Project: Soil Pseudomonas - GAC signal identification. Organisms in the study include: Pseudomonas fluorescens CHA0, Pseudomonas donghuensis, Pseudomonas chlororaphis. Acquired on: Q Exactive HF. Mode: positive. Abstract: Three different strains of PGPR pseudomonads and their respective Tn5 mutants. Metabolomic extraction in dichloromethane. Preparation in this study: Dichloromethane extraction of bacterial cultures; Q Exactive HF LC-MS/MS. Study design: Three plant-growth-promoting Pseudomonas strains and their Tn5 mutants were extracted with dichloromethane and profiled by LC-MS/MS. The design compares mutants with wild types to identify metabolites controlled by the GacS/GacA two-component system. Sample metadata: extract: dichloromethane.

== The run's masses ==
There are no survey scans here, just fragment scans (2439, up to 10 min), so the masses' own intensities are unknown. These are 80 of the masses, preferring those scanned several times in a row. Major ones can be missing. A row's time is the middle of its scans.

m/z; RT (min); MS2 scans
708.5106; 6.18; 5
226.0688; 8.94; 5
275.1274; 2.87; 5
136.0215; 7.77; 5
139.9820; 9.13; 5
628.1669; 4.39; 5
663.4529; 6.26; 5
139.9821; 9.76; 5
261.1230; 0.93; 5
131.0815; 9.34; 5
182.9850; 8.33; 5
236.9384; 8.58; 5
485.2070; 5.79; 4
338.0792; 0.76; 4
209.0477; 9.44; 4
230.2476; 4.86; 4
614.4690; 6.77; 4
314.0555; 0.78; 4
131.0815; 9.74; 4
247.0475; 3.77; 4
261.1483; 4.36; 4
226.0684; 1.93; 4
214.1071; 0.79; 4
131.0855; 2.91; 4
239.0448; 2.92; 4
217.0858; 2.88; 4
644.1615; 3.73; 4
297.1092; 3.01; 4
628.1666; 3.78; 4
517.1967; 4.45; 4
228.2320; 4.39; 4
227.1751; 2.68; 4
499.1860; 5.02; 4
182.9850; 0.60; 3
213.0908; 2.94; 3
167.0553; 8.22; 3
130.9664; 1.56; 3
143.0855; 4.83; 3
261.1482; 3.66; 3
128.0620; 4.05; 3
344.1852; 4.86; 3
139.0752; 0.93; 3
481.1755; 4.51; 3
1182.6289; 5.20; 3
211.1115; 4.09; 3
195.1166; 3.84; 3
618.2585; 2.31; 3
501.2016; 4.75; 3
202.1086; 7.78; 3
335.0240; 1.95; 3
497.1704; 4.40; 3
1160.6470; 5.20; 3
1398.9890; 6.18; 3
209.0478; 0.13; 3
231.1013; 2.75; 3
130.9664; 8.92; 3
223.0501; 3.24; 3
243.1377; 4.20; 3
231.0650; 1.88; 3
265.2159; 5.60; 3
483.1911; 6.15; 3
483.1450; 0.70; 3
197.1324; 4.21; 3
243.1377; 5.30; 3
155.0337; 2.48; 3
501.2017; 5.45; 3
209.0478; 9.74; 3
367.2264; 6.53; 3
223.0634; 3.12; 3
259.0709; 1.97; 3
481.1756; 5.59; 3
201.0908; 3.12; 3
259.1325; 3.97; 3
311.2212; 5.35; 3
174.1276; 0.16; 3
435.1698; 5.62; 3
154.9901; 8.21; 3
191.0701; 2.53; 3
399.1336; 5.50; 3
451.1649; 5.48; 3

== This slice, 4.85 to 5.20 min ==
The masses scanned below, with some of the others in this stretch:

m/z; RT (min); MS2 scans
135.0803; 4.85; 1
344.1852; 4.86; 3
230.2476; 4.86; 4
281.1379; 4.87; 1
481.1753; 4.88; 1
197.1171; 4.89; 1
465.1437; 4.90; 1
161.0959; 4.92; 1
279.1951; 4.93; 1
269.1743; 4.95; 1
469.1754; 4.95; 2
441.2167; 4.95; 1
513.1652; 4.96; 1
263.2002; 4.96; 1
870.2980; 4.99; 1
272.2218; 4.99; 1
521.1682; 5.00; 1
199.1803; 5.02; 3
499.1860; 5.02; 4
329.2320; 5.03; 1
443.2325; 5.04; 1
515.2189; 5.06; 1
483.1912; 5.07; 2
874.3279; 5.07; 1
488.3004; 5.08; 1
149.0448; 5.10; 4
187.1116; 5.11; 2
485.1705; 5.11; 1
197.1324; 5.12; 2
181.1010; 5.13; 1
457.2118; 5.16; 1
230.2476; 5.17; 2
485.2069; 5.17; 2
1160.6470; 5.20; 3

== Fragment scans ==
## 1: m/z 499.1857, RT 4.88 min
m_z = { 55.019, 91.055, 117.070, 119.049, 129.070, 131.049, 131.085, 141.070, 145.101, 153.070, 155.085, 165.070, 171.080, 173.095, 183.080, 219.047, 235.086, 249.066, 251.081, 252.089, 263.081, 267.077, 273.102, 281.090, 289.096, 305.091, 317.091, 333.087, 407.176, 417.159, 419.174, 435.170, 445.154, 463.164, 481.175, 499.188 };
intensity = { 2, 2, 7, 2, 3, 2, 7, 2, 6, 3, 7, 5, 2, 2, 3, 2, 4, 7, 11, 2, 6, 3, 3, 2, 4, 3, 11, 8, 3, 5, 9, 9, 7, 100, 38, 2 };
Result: Fragment formulas: 481.175 C29H25N2O5+, 463.164 C29H23N2O4+, 435.170 C28H23N2O3+, 333.087 C19H13N2O4+, 317.091 C19H13N2O3+, 251.081 C15H11N2O2+. Ion C29H27N2O6+, likely [M+H]+ of C29H26N2O6; structure open.

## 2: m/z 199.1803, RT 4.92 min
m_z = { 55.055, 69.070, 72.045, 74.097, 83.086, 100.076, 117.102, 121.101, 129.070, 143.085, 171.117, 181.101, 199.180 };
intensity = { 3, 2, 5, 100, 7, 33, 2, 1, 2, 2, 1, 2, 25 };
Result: Ion C11H23N2O+, likely [M+H]+ of C11H22N2O; structure open.
Possible structures for C11H22N2O [M+H]+ (probability): 3-cyclohexyl-1,1-diethylurea, CCN(CC)C(=O)NC1CCCCC1: 0.20 | not listed: 0.80

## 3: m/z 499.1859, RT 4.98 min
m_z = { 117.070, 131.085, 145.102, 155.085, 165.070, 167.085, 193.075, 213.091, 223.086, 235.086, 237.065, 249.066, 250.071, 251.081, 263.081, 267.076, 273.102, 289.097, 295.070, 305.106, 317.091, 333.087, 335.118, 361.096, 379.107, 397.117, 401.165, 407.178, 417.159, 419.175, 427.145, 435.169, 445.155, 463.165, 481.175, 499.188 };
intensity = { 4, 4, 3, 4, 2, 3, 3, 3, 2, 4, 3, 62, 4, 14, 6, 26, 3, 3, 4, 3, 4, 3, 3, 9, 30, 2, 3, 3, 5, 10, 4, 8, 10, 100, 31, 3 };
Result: Fragments: 481.175 C29H25N2O5+, 463.165 C29H23N2O4+, 379.107 C24H15N2O3+, 249.066 C15H9N2O2+. Tentative composition C29H27N2O6+.

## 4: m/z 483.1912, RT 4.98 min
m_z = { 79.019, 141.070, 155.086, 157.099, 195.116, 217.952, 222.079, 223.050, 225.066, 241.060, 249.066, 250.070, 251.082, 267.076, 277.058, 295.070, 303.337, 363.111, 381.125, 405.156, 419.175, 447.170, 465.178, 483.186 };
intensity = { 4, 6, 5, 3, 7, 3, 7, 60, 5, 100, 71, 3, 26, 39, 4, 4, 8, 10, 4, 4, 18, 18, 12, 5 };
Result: Neutral losses: 2 H2O to 447.170. Low-mass fragments fit 141.070 C11H9+.

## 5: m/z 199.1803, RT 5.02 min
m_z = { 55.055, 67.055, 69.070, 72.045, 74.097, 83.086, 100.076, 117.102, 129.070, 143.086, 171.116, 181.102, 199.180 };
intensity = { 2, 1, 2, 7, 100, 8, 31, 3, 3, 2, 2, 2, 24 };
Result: Ion C11H23N2O+, likely [M+H]+ of C11H22N2O; structure open. Class: Organic carbonic acids and derivatives.
Possible structures for C11H22N2O [M+H]+ (probability): 3-cyclohexyl-1,1-diethylurea, CCN(CC)C(=O)NC1CCCCC1: 0.20 | not listed: 0.80

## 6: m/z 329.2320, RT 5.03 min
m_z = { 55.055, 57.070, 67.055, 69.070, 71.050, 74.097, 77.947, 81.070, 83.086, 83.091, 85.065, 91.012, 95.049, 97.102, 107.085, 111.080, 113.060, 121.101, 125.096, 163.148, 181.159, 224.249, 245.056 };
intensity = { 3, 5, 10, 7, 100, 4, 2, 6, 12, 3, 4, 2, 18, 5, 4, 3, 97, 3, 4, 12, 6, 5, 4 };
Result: Ion formula C18H33O5+; adduct and structure open.

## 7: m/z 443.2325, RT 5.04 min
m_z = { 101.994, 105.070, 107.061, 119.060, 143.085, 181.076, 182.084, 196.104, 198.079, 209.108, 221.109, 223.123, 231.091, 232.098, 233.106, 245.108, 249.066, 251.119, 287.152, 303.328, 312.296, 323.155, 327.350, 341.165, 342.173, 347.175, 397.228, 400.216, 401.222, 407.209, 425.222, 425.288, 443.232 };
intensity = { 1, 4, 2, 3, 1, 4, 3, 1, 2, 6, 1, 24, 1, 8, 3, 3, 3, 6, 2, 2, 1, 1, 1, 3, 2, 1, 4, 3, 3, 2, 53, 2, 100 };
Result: Assigned product ions: 425.222 C28H29N2O2+, 223.123 C15H15N2+. Ion formula C28H31N2O3+; adduct and structure open.

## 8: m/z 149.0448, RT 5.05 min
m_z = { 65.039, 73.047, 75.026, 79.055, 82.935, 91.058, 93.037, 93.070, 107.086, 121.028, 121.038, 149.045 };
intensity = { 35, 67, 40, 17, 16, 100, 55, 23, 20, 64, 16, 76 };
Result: Not annotated.

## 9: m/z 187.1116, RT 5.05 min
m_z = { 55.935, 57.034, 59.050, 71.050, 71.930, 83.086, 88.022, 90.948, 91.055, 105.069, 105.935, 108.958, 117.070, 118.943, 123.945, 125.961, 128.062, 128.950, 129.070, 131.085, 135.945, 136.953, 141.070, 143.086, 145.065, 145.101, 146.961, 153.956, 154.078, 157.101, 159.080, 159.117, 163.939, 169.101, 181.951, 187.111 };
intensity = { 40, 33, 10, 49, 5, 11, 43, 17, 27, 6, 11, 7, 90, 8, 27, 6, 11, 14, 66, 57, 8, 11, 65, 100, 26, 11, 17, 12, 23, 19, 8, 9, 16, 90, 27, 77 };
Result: Ion formula C13H15O+; adduct and structure open.

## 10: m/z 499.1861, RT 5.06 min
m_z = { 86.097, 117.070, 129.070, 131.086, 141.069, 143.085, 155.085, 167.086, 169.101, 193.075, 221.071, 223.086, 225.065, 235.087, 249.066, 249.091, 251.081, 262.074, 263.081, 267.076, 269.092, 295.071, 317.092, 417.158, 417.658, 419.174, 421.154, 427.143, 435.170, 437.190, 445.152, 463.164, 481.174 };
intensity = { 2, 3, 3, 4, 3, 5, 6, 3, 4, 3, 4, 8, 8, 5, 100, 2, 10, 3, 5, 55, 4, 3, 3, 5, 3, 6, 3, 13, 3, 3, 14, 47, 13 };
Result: Assigned ions: 463.164 C29H23N2O4+, 427.143 C29H19N2O2+, 267.076 C15H11N2O3+, 249.066 C15H9N2O2+. Tentative composition C29H27N2O6+.

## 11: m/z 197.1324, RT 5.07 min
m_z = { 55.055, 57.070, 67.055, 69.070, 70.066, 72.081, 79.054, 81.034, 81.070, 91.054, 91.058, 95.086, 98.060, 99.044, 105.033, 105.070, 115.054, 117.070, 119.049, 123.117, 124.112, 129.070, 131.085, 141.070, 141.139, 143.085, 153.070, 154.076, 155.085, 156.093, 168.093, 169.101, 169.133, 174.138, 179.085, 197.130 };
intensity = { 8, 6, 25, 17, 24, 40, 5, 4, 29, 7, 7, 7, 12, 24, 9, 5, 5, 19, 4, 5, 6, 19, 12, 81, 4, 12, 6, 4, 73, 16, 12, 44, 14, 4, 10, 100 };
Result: Neutral losses: C2H4 to 169.101, C3H6 to 155.085, C4H8 to 141.070, C5H8 to 129.070. Low-mass fragments fit 169.101 C13H13+, 155.085 C12H11+, 141.070 C11H9+, 117.070 C9H9+, 81.070 C6H9+.

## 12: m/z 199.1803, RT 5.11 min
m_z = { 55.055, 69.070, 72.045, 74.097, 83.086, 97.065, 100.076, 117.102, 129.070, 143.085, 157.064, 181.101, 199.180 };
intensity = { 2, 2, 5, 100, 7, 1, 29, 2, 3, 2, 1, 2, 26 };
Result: Ion C11H23N2O+, likely [M+H]+ of C11H22N2O; structure open. Class: Organic carbonic acids and derivatives.
Possible structures for C11H22N2O [M+H]+ (probability): 3-cyclohexyl-1,1-diethylurea, CCN(CC)C(=O)NC1CCCCC1: 0.20 | not listed: 0.80

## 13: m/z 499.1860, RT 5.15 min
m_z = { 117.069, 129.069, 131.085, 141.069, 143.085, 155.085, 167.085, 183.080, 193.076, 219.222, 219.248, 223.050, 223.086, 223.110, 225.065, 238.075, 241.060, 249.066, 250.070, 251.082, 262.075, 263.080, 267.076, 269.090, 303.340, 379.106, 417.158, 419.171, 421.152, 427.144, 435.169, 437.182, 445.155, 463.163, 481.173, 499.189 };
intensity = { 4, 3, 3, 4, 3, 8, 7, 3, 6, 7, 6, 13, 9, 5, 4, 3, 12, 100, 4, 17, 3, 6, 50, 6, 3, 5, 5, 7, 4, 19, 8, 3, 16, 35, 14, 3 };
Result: Tentative composition C29H27N2O6+.

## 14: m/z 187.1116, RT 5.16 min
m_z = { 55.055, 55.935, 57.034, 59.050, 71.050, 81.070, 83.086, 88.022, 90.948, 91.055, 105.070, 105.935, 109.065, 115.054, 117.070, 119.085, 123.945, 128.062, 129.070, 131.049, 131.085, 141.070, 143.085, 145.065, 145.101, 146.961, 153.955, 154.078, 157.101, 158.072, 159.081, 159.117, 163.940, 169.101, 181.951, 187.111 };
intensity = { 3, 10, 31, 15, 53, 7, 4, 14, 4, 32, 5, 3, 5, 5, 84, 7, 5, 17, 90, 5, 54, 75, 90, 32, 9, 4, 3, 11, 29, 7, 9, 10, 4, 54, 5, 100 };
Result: Peaks explained: 143.085 C11H11+, 129.070 C10H9+, 117.070 C9H9+. Ion formula C13H15O+; adduct and structure open.

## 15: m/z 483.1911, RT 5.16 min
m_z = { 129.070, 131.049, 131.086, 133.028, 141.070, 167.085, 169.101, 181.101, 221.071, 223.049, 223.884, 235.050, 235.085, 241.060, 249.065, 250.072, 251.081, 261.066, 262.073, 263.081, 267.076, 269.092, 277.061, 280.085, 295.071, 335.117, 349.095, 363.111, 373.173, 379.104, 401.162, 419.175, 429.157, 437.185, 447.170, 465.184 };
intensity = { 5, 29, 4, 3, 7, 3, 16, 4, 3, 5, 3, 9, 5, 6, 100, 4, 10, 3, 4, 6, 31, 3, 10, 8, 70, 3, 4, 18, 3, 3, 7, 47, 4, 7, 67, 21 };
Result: Tentative composition C29H27N2O5+. This ion alone may not settle the call.

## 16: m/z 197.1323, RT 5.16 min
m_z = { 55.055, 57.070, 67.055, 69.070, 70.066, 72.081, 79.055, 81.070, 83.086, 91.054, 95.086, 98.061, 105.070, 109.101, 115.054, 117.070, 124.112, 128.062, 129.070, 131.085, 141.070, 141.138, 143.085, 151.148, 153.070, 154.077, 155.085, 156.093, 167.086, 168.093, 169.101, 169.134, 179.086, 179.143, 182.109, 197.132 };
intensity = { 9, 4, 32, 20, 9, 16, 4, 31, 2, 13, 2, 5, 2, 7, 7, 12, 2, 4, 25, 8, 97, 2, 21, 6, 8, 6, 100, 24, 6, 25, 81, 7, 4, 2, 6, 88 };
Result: Ion formula C15H17+; adduct and structure open.

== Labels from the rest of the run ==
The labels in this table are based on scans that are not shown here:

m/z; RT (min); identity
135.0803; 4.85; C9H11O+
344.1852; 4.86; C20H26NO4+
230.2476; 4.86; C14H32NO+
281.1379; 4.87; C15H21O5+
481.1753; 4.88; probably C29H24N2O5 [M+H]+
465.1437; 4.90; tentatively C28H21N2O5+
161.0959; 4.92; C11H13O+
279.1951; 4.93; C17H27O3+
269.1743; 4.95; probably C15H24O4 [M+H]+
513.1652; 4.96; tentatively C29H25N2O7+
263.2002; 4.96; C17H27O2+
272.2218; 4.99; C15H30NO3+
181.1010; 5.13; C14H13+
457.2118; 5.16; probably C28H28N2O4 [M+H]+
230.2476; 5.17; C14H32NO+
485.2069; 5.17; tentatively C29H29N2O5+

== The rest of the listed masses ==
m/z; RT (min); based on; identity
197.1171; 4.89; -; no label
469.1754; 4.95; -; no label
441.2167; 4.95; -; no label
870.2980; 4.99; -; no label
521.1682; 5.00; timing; probably [M+Na]+ of the molecule that gives 499.1860 (C29H26N2O6)
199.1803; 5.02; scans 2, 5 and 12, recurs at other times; probably C11H22N2O [M+H]+ (perhaps background, or a peak's tail)
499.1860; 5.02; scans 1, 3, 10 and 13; probably C29H26N2O6 [M+H]+
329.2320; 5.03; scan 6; C18H33O5+
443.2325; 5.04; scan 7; C28H31N2O3+
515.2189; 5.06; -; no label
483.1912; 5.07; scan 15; tentatively C29H27N2O5+
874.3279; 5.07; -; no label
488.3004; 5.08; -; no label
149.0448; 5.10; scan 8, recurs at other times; no label (perhaps background, or a peak's tail)
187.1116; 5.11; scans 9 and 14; C13H15O+
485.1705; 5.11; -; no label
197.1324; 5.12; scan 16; C15H17+
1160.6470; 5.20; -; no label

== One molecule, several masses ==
- At 5.02 min, 2 masses probably come from one molecule, C29H26N2O6: 499.1860 [M+H]+ and 521.1682 [M+Na]+.